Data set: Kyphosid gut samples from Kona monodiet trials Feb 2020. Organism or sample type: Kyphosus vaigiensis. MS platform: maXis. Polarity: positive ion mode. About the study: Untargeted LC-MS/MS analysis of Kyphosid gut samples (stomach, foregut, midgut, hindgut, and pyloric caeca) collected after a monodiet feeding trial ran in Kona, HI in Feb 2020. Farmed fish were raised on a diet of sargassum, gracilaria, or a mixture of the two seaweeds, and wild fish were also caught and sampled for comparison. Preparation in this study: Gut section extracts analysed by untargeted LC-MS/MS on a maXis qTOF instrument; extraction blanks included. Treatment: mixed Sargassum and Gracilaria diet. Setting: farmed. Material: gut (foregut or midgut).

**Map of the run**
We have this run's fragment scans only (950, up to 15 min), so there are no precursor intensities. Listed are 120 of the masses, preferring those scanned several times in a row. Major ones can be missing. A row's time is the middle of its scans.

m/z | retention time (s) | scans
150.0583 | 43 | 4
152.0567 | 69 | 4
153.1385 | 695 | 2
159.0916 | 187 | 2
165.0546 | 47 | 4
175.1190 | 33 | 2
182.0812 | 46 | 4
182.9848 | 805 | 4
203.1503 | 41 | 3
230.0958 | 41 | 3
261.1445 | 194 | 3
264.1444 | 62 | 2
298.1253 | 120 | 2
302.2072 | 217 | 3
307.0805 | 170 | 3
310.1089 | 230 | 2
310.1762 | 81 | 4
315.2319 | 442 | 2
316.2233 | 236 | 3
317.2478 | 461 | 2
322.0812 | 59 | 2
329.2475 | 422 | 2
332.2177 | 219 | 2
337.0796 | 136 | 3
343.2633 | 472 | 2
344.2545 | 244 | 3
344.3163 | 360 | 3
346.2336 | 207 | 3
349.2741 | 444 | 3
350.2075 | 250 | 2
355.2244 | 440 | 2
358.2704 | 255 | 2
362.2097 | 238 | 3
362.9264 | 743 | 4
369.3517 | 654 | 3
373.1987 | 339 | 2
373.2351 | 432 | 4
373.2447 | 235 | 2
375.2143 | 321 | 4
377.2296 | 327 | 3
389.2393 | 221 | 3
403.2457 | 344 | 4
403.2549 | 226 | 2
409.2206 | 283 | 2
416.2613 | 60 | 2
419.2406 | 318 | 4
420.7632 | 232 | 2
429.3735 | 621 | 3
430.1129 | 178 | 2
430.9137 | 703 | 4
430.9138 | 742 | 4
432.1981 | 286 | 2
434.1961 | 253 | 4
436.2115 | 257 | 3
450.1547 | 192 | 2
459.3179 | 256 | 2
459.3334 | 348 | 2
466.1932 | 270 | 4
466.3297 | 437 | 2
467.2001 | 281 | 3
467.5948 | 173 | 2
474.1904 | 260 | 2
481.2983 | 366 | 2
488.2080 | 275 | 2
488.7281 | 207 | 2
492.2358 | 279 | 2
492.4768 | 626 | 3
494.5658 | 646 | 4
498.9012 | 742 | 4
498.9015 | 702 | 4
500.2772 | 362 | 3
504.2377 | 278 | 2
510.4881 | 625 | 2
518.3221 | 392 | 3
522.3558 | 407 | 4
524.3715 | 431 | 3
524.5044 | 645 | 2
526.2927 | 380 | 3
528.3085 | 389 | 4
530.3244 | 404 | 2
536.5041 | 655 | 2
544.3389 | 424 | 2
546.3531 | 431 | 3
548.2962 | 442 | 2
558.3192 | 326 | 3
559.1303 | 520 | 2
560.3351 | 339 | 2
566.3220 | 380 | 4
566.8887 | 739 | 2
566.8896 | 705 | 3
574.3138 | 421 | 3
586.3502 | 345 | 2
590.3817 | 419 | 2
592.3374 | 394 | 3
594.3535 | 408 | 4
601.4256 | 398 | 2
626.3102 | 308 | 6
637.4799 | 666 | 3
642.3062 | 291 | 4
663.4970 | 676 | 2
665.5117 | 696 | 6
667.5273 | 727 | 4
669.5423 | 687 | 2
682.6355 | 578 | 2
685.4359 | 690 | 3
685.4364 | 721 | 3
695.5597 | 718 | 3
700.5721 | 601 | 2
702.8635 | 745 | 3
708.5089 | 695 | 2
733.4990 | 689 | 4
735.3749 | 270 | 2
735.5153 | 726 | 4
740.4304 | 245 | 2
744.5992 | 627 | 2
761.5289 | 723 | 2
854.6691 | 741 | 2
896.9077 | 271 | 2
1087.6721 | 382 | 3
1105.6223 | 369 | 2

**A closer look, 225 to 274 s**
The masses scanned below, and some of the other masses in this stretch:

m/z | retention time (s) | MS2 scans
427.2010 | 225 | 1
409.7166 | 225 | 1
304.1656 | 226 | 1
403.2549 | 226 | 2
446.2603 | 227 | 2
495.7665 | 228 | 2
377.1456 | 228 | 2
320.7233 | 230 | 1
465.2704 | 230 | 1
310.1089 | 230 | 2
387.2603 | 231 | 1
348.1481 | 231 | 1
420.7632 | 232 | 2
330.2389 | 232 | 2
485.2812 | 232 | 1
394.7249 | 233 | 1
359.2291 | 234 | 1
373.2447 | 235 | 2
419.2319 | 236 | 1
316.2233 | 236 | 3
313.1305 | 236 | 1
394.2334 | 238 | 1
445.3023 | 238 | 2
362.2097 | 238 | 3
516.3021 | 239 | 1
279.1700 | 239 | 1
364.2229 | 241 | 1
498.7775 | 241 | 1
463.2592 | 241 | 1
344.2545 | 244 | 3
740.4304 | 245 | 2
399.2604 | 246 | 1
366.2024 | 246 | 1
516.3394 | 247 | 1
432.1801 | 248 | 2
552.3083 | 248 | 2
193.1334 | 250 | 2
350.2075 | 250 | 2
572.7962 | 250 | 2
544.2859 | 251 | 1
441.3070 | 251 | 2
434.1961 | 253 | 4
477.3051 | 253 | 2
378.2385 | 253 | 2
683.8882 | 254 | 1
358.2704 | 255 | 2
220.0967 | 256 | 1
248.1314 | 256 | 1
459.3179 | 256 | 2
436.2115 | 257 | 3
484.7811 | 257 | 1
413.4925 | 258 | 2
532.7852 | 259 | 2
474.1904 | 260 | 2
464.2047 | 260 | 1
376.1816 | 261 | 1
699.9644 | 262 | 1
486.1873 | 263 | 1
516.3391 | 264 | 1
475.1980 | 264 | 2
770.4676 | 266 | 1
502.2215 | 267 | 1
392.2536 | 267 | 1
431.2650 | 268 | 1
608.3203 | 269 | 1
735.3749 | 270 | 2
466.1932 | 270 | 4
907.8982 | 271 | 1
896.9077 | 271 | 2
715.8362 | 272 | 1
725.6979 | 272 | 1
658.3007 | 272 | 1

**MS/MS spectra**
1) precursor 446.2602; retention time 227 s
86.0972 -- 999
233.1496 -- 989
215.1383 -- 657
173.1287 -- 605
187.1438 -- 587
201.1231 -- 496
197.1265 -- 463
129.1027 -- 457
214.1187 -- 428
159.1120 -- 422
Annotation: Low-mass fragments fit 173.1287 C8H17N2O2+, 129.1027 C6H13N2O+. No confident formula. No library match.

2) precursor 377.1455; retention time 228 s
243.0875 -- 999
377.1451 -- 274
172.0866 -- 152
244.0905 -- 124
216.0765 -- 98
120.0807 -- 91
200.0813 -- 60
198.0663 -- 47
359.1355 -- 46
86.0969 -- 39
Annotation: [M+H]+ of C17H20N4O6. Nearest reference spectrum Riboflavin, Cc1cc2nc3c(=O)[nH]c(=O)nc-3n(CC(O)C(O)C(O)CO)c2cc1C; the fit is partial, so an isomer is as likely.
Peaks:
  m/z 172.0866 C10H10N3+
  m/z 198.0663 C11H8N3O+
  m/z 200.0813 C11H10N3O+
  m/z 243.0875 C12H11N4O2+
  m/z 359.1355 C17H19N4O5+
  m/z 377.1451 precursor

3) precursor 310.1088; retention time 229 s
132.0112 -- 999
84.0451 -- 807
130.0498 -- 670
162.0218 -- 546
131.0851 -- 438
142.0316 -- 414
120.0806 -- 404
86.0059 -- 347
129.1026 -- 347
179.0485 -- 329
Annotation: Low-mass fragments fit 130.0498 C5H8NO3+, 129.1026 C6H13N2O+, 120.0806 C8H10N+. Commonly read as 120.0806 (phenylalanine immonium), though other structures fit. No confident formula. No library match.

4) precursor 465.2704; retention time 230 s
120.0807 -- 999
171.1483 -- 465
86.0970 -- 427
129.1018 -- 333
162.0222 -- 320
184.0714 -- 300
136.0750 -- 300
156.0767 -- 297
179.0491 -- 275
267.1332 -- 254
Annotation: Low-mass fragments fit 156.0767 C6H10N3O2+, 120.0807 C8H10N+. Commonly read as 120.0807 (phenylalanine immonium), though other structures fit. No confident formula. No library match.

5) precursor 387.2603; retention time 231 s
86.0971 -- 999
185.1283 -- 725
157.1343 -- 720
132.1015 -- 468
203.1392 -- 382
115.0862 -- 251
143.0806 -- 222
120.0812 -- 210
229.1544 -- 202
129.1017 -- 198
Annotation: Likely formula C18H34N4O5 ([M+H]+, ion C18H35N4O5+).
Peaks:
  m/z 86.0971 C5H12N+
  m/z 115.0862 C5H11N2O+
  m/z 120.0812 C8H10N+
  m/z 129.1017 C6H13N2O+
  m/z 132.1015 C6H14NO2+
  m/z 143.0806 C6H11N2O2+
  m/z 157.1343 C8H17N2O+
  m/z 185.1283 C9H17N2O2+
  m/z 203.1392 C9H19N2O3+
  m/z 229.1544 C11H21N2O3+
Structure candidates for C18H34N4O5 [M+H]+, most likely first:
  CCC(C)C(N)C(=O)NC(C)C(=O)NC(C)C(=O)NC(C(=O)O)C(C)CC: 0.05
  CC(C)CC(N)C(=O)NC(C)C(=O)NC(C)C(=O)NC(CC(C)C)C(=O)O (in silico): 0.04
  CC(C)CC(NC(=O)C(C)NC(=O)C(CC(C)C)NC(=O)C(C)N)C(=O)O: 0.04
  something else: 0.87

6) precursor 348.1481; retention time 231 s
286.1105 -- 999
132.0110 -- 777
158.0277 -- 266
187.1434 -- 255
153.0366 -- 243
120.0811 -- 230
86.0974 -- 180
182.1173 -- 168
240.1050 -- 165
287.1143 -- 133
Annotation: Low-mass fragments fit 120.0811 C8H10N+. Commonly read as 120.0811 (phenylalanine immonium), though other structures fit. Ranked ion formulas (unconfirmed): C15H26NO6S+ 0.11. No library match.

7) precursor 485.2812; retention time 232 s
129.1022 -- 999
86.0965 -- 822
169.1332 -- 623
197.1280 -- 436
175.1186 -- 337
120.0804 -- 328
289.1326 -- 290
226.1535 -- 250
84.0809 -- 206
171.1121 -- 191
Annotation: Low-mass fragments fit 169.1332 C9H17N2O+, 129.1022 C6H13N2O+, 120.0804 C8H10N+, 86.0965 C5H12N+, 84.0809 C5H10N+. Commonly read as 120.0804 (phenylalanine immonium), 84.0809 (lysine or pipecolate immonium), though other structures fit. No confident formula. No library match.

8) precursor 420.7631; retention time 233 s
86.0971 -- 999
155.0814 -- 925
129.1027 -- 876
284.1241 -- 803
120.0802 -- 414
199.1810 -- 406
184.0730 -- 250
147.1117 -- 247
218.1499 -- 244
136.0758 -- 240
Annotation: Low-mass fragments fit 155.0814 C7H11N2O2+, 136.0758 C8H10NO+, 129.1027 C6H13N2O+. Commonly read as 136.0758 (tyrosine immonium), though other structures fit. No confident formula. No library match.

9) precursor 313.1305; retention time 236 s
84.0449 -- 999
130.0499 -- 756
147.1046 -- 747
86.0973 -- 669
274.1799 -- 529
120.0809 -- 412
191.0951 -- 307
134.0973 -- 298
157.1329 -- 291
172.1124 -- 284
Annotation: Losses from the precursor: C2H8NO4P to 172.1124. Low-mass fragments fit 172.1124 C12H14N+, 130.0499 C5H8NO3+, 120.0809 C8H10N+, 84.0449 C4H6NO+. Commonly read as 120.0809 (phenylalanine immonium), 84.0449 (glutamate or glutamine fragment), though other structures fit. No confident formula. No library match.

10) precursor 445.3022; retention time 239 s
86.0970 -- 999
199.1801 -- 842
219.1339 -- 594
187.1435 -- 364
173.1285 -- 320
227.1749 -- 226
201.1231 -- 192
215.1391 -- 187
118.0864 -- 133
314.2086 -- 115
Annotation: Likely formula C21H40N4O6 ([M+H]+, ion C21H41N4O6+).
Peaks:
  m/z 86.0970 C5H12N+
  m/z 118.0864 C5H12NO2+
  m/z 173.1285 C8H17N2O2+
  m/z 187.1435 C9H19N2O2+
  m/z 199.1801 C11H23N2O+
  m/z 201.1231 C9H17N2O3+
  m/z 215.1391 C10H19N2O3+
  m/z 219.1339 C9H19N2O4+
  m/z 227.1749 C12H23N2O2+

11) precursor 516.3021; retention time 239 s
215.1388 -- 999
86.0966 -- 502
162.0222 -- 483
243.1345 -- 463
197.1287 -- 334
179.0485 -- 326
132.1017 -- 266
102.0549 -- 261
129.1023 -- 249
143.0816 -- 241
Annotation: Tentative composition C23H42N5O8+. This spectrum alone may not be enough to confirm it.
Peaks:
  m/z 86.0966 C5H12N+
  m/z 102.0549 C4H8NO2+
  m/z 129.1023 C6H13N2O+
  m/z 132.1017 C6H14NO2+
  m/z 143.0816 C6H11N2O2+
  m/z 179.0485 C13H7O+
  m/z 197.1287 C10H17N2O2+
  m/z 215.1388 C10H19N2O3+
  m/z 243.1345 C11H19N2O4+

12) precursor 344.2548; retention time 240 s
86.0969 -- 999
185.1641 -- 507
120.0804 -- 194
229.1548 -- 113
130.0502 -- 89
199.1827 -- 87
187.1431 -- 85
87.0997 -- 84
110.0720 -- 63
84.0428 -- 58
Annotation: Likely formula C17H33N3O4 ([M+H]+, ion C17H34N3O4+).
Peaks:
  m/z 86.0969 C5H12N+
  m/z 110.0720 C5H8N3+
  m/z 120.0804 C8H10N+
  m/z 130.0502 C5H8NO3+
  m/z 185.1641 C10H21N2O+
  m/z 229.1548 C11H21N2O3+

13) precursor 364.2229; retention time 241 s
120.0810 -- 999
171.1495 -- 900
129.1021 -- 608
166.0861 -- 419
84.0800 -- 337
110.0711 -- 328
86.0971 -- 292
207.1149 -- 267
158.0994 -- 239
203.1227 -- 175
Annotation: Likely formula C19H29N3O4 ([M+H]+, ion C19H30N3O4+).
Peaks:
  m/z 84.0800 C5H10N+
  m/z 86.0971 C5H12N+
  m/z 110.0711 C5H8N3+
  m/z 120.0810 C8H10N+
  m/z 129.1021 C6H13N2O+
  m/z 166.0861 C9H12NO2+
  m/z 171.1495 C9H19N2O+
Structure candidates for C19H29N3O4 [M+H]+, most likely first:
  Val-Val-Phe, CC(C)C(N)C(=O)NC(C(=O)NC(Cc1ccccc1)C(=O)O)C(C)C: 0.29
  something else: 0.71

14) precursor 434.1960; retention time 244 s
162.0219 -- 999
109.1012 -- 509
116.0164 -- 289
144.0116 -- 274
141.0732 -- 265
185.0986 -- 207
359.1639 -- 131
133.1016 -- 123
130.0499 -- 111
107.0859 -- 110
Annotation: Likely formula C18H31N3O7S ([M+H]+, ion C18H32N3O7S+).
Peaks:
  m/z 107.0859 C8H11+
  m/z 109.1012 C8H13+
  m/z 116.0164 C4H6NOS+
  m/z 130.0499 C5H8NO3+
  m/z 133.1016 C10H13+
  m/z 141.0732 C8H13S+
  m/z 144.0116 C5H6NO2S+
  m/z 162.0219 C5H8NO3S+
  m/z 359.1639 C16H27N2O5S+

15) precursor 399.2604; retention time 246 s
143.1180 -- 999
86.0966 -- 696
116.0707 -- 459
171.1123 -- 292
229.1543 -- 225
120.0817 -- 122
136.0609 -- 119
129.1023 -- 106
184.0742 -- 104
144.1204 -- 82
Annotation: Likely formula C19H34N4O5 ([M+H]+, ion C19H35N4O5+).
Peaks:
  m/z 86.0966 C5H12N+
  m/z 116.0707 C5H10NO2+
  m/z 120.0817 C8H10N+
  m/z 129.1023 C6H13N2O+
  m/z 136.0609 C4H10NO4+
  m/z 143.1180 C7H15N2O+
  m/z 171.1123 C8H15N2O2+
  m/z 229.1543 C11H21N2O3+
Structure candidates for C19H34N4O5 [M+H]+, most likely first:
  CCC(C)C(NC(=O)C1CCCN1C(=O)C(NC(=O)C(C)N)C(C)C)C(=O)O: 0.12
  something else: 0.88

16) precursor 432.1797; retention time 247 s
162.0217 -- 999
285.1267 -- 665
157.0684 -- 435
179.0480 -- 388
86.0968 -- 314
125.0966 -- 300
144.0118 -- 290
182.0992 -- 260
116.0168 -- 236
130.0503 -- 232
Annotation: Likely formula C18H29N3O7S ([M+H]+, ion C18H30N3O7S+). Class: Carboxylic acids and derivatives.
Peaks:
  m/z 86.0968 C5H12N+
  m/z 116.0168 C4H6NOS+
  m/z 125.0966 C8H13O+
  m/z 130.0503 C5H8NO3+
  m/z 144.0118 C5H6NO2S+
  m/z 157.0684 C8H13OS+
  m/z 162.0217 C5H8NO3S+
  m/z 179.0480 C5H11N2O3S+
  m/z 182.0992 C10H16NS+
  m/z 285.1267 C13H21N2O3S+

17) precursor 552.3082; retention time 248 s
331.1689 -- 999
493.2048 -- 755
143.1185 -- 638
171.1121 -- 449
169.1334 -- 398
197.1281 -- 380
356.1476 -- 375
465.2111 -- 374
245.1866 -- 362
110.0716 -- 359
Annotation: Low-mass fragments fit 169.1334 C9H17N2O+, 110.0716 C5H8N3+. Commonly read as 110.0716 (histidine immonium), though other structures fit. No confident formula. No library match.

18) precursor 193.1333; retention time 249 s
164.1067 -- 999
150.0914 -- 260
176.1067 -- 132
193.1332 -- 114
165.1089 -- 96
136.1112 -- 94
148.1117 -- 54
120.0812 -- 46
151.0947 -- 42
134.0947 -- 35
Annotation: Likely formula C11H16N2O ([M+H]+, ion C11H17N2O+).
Peaks:
  m/z 120.0812 C8H10N+
  m/z 136.1112 C9H14N+
  m/z 148.1117 C10H14N+
  m/z 150.0914 C9H12NO+
  m/z 164.1067 C10H14NO+
  m/z 176.1067 C11H14NO+
  m/z 193.1332 precursor

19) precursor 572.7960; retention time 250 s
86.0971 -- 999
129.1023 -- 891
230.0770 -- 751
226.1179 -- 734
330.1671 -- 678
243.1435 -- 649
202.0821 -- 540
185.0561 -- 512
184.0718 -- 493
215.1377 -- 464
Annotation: Low-mass fragments fit 129.1023 C6H13N2O+. No confident formula. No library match.

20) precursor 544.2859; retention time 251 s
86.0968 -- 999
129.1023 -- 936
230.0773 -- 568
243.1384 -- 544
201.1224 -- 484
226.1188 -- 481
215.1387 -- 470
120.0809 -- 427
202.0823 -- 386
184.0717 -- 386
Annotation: Low-mass fragments fit 129.1023 C6H13N2O+, 120.0809 C8H10N+, 86.0968 C5H12N+. Commonly read as 120.0809 (phenylalanine immonium), though other structures fit. No confident formula. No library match.

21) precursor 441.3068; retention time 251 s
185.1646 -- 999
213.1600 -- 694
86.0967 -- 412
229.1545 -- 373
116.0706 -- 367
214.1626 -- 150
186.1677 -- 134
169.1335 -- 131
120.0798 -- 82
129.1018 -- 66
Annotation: Likely formula C22H40N4O5 ([M+H]+, ion C22H41N4O5+).
Peaks:
  m/z 86.0967 C5H12N+
  m/z 116.0706 C5H10NO2+
  m/z 129.1018 C6H13N2O+
  m/z 169.1335 C9H17N2O+
  m/z 185.1646 C10H21N2O+
  m/z 213.1600 C11H21N2O2+
  m/z 229.1545 C11H21N2O3+

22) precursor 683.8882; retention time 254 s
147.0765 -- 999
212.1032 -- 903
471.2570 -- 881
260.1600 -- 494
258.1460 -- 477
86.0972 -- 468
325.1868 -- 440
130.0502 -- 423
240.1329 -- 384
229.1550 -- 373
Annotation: Low-mass fragments fit 147.0765 C5H11N2O3+, 130.0502 C5H8NO3+. No confident formula. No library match.

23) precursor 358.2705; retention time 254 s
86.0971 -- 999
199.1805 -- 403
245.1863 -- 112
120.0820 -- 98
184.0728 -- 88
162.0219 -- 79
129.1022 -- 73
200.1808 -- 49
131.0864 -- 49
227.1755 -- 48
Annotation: Likely formula C18H35N3O4 ([M+H]+, ion C18H36N3O4+).
Peaks:
  m/z 86.0971 C5H12N+
  m/z 129.1022 C6H13N2O+
  m/z 131.0864 C10H11+
  m/z 199.1805 C11H23N2O+
  m/z 227.1755 C12H23N2O2+
  m/z 245.1863 C12H25N2O3+
Structure candidates for C18H35N3O4 [M+H]+, most likely first:
  Leu-leu-leu, CC(C)CC(N)C(=O)NC(CC(C)C)C(=O)NC(CC(C)C)C(=O)O: 0.10
  something else: 0.90

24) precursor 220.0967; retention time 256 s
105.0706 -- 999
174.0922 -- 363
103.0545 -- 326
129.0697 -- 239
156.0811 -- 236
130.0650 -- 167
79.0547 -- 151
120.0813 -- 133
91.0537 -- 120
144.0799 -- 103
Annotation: The ion is C12H14NO3+.
Peaks:
  m/z 79.0547 C6H7+
  m/z 91.0537 C7H7+
  m/z 103.0545 C8H7+
  m/z 105.0706 C8H9+
  m/z 120.0813 C8H10N+
  m/z 129.0697 C10H9+
  m/z 130.0650 C9H8N+
  m/z 144.0799 C10H10N+
  m/z 156.0811 C11H10N+
  m/z 174.0922 C11H12NO+

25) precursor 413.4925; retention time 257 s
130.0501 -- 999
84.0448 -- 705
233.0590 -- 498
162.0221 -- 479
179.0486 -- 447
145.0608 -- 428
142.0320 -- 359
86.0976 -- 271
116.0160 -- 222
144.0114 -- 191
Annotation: Low-mass fragments fit 145.0608 C5H9N2O3+, 130.0501 C5H8NO3+, 84.0448 C4H6NO+. Commonly read as 84.0448 (glutamate or glutamine fragment), though other structures fit. No confident formula. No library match.

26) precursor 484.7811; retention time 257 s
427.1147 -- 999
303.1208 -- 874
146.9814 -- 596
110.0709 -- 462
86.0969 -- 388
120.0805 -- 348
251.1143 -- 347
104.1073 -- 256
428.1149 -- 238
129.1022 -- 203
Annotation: Low-mass fragments fit 129.1022 C6H13N2O+, 120.0805 C8H10N+, 110.0709 C5H8N3+, 104.1073 C5H14NO+, 86.0969 C5H12N+. Commonly read as 120.0805 (phenylalanine immonium), 110.0709 (histidine immonium), 104.1073 (choline), though other structures fit. No confident formula. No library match.

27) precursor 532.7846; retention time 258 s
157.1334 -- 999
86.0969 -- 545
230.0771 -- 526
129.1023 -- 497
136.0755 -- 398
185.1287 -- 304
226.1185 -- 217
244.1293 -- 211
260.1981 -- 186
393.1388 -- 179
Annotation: Low-mass fragments fit 157.1334 C8H17N2O+, 136.0755 C8H10NO+, 129.1023 C6H13N2O+, 86.0969 C5H12N+. Commonly read as 136.0755 (tyrosine immonium), though other structures fit. No confident formula. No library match.

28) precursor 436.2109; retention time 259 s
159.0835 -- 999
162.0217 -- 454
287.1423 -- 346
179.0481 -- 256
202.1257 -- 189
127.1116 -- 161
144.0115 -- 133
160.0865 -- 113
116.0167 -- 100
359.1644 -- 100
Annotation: Tentatively Glutamyl-S-(C8H17O)-cysteinylglycine, CCCCCCCC(O)SCC(NC(=O)CCC(N)C(=O)O)C(=O)NCC(=O)O or a related isomer (C18H33N3O7S, [M+H]+).
Peaks:
  m/z 116.0167 C4H6NOS+
  m/z 127.1116 C8H15O+
  m/z 144.0115 C5H6NO2S+
  m/z 159.0835 C8H15OS+
  m/z 162.0217 C5H8NO3S+
  m/z 179.0481 C5H11N2O3S+
  m/z 202.1257 C10H20NOS+
  m/z 287.1423 C13H23N2O3S+
  m/z 359.1644 C16H27N2O5S+

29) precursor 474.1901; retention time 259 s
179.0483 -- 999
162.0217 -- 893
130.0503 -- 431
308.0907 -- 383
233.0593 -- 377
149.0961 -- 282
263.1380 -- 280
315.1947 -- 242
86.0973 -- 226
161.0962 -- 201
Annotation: Tentative composition C20H32N3O8S+.
Peaks:
  m/z 86.0973 C5H12N+
  m/z 130.0503 C5H8NO3+
  m/z 149.0961 C10H13O+
  m/z 161.0962 C11H13O+
  m/z 162.0217 C5H8NO3S+
  m/z 308.0907 C10H18N3O6S+
  m/z 315.1947 C18H25N3O2+•

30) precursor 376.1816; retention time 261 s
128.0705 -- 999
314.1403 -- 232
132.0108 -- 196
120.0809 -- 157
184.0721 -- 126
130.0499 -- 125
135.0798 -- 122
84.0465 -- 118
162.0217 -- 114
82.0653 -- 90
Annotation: Low-mass fragments fit 130.0499 C5H8NO3+, 128.0705 C6H10NO2+, 120.0809 C8H10N+, 82.0653 C5H8N+. Commonly read as 120.0809 (phenylalanine immonium), though other structures fit. No confident formula. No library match.

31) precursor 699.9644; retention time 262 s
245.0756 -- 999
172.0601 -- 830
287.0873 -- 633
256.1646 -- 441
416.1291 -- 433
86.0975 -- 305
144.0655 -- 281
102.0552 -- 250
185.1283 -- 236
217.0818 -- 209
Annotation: Low-mass fragments fit 144.0655 C6H10NO3+, 102.0552 C4H8NO2+. No confident formula. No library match.

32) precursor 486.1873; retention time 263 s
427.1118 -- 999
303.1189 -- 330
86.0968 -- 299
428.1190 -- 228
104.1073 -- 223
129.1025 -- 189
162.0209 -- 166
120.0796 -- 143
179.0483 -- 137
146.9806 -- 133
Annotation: Low-mass fragments fit 129.1025 C6H13N2O+, 104.1073 C5H14NO+, 86.0968 C5H12N+. Commonly read as 104.1073 (choline), 86.0968 (leucine or isoleucine immonium), though other structures fit. No confident formula. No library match.

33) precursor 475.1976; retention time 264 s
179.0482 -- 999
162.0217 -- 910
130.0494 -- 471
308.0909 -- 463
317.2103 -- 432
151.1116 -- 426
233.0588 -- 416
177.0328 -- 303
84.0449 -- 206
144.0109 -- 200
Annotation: Low-mass fragments fit 151.1116 C10H15O+, 84.0449 C4H6NO+. Commonly read as 84.0449 (glutamate or glutamine fragment), though other structures fit. No confident formula. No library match.

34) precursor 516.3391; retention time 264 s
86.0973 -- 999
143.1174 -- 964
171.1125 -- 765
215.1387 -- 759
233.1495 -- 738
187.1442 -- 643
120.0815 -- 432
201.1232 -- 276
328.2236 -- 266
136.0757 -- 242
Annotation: Likely formula C24H45N5O7 ([M+H]+, ion C24H46N5O7+).
Peaks:
  m/z 86.0973 C5H12N+
  m/z 120.0815 C8H10N+
  m/z 136.0757 C8H10NO+
  m/z 143.1174 C7H15N2O+
  m/z 171.1125 C8H15N2O2+
  m/z 187.1442 C9H19N2O2+
  m/z 201.1232 C9H17N2O3+
  m/z 215.1387 C10H19N2O3+
  m/z 233.1495 C10H21N2O4+
  m/z 328.2236 C16H30N3O4+

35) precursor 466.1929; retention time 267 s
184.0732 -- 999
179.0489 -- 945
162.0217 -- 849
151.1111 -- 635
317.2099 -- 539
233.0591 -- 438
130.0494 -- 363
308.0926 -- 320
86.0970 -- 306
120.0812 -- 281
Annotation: Low-mass fragments fit 120.0812 C8H10N+. Commonly read as 120.0812 (phenylalanine immonium), though other structures fit. No confident formula. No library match.

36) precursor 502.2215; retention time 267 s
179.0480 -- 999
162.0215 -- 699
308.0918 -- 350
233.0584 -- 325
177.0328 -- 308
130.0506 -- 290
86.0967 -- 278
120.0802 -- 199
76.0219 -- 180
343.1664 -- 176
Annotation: Low-mass fragments fit 86.0967 C5H12N+. No confident formula. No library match.

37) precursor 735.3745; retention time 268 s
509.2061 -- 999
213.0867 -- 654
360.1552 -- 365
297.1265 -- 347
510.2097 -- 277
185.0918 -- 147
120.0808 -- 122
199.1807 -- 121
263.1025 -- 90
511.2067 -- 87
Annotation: Likely formula C35H54N6O9S ([M+H]+, ion C35H55N6O9S+).
Peaks:
  m/z 120.0808 C8H10N+
  m/z 185.0918 C8H13N2O3+
  m/z 199.1807 C11H23N2O+
  m/z 213.0867 C9H13N2O4+
  m/z 263.1025 C13H15N2O4+
  m/z 297.1265 C14H21N2O3S+
  m/z 509.2061 C23H33N4O7S+
  m/z 511.2067 C27H31N2O8+
Structure candidates for C35H54N6O9S [M+H]+, most likely first:
  CCC(C)C(NC(=O)C(N)CC(C)C)C(=O)N1CCCC1C(=O)NC(CC(=O)O)C(=O)NC(Cc1ccccc1)C(=O)NC(CCSC)C(=O)O (in silico): 0.07
  CCC(C)C(N)C(=O)NC(C(=O)N1CCCC1C(=O)NC(CC(=O)O)C(=O)NC(Cc1ccccc1)C(=O)NC(CCSC)C(=O)O)C(C)CC (in silico): 0.05
  something else: 0.88

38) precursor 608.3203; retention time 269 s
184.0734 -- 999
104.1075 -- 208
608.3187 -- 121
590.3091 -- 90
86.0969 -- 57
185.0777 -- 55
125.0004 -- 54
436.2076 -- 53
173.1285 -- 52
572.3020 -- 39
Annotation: Low-mass fragments fit 173.1285 C8H17N2O2+, 104.1075 C5H14NO+, 86.0969 C5H12N+. Commonly read as 104.1075 (choline), though other structures fit. No confident formula. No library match.

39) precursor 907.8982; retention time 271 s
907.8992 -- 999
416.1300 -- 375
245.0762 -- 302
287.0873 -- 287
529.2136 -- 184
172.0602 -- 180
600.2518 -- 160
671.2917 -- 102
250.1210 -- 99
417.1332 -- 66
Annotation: No confident formula. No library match.

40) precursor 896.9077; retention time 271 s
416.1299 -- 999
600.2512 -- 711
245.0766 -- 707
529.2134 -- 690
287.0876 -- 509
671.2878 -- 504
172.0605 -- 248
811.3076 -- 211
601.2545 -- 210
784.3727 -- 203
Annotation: Low-mass fragments fit 172.0605 C7H10NO4+. No confident formula. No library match.

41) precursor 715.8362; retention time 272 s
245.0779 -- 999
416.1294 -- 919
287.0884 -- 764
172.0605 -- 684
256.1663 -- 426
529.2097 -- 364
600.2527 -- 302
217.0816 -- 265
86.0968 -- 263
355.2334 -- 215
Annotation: Low-mass fragments fit 172.0605 C7H10NO4+, 86.0968 C5H12N+. No confident formula. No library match.

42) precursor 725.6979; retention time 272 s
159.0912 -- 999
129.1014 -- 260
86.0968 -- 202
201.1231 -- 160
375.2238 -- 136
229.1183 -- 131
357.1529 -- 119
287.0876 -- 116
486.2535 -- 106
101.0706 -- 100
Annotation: Low-mass fragments fit 101.0706 C4H9N2O+, 86.0968 C5H12N+. No confident formula. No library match.

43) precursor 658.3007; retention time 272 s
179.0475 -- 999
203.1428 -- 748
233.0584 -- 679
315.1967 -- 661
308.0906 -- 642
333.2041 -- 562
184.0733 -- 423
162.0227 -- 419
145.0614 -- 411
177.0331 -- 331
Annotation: No confident formula. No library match.

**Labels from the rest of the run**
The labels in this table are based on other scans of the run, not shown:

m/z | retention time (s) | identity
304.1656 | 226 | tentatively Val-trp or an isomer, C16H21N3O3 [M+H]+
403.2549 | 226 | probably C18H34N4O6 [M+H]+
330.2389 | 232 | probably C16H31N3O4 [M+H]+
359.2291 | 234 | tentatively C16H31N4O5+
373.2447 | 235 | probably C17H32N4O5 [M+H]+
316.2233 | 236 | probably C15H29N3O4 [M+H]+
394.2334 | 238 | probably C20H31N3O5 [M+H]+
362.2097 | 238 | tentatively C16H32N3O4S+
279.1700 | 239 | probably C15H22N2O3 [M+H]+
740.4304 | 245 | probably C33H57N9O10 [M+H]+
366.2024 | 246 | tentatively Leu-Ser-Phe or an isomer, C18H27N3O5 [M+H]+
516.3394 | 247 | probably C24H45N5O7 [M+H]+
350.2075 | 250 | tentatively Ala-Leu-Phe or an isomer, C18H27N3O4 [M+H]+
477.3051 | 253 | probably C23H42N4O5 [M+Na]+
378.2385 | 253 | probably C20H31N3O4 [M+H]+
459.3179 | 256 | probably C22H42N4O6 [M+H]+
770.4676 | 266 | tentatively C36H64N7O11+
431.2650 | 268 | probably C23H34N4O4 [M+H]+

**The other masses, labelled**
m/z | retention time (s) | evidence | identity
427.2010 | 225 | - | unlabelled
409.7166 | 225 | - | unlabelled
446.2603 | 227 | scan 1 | unlabelled
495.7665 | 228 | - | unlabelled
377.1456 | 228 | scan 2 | tentatively Riboflavin or an isomer, C17H20N4O6 [M+H]+
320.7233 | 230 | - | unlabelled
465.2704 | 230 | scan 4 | unlabelled
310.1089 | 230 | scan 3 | unlabelled
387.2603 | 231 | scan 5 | probably C18H34N4O5 [M+H]+
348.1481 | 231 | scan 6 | unlabelled
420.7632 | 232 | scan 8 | unlabelled
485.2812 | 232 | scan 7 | unlabelled
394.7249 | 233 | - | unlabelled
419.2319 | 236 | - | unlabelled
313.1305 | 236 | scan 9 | unlabelled
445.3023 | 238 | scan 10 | probably C21H40N4O6 [M+H]+
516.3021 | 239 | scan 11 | tentatively C23H42N5O8+
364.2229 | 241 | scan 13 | probably C19H29N3O4 [M+H]+
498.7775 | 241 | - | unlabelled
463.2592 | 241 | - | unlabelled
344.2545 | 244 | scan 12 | probably C17H33N3O4 [M+H]+
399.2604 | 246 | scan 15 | probably C19H34N4O5 [M+H]+
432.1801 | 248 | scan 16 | probably C18H29N3O7S [M+H]+
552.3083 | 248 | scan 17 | unlabelled
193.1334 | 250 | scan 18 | probably C11H16N2O [M+H]+
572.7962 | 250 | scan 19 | unlabelled
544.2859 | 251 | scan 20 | unlabelled
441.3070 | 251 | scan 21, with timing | probably [M+H-H2O]+ of the molecule that gives 459.3179 (C22H42N4O6)
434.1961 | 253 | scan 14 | probably C18H31N3O7S [M+H]+
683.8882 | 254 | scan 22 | unlabelled
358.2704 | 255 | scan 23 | probably C18H35N3O4 [M+H]+
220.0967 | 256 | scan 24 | C12H14NO3+
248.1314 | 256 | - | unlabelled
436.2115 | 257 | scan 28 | tentatively Glutamyl-S-(C8H17O)-cysteinylglycine or an isomer, C18H33N3O7S [M+H]+
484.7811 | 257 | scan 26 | unlabelled
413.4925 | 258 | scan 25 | unlabelled
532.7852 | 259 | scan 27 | unlabelled
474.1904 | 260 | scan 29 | tentatively C20H32N3O8S+
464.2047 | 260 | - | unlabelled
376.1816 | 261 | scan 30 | unlabelled
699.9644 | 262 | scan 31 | unlabelled
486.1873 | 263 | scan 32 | unlabelled
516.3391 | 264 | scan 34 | probably C24H45N5O7 [M+H]+
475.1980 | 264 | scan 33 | unlabelled
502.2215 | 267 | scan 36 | unlabelled
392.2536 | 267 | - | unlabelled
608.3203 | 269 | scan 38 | unlabelled
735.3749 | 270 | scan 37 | probably C35H54N6O9S [M+H]+
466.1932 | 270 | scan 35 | unlabelled
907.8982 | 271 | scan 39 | unlabelled
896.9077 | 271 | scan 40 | unlabelled
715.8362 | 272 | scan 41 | unlabelled
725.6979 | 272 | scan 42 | unlabelled
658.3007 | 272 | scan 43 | unlabelled

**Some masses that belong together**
- At 256 s, 2 masses probably come from one molecule, C22H42N4O6: 459.3179 [M+H]+ and 441.3070 [M+H-H2O]+.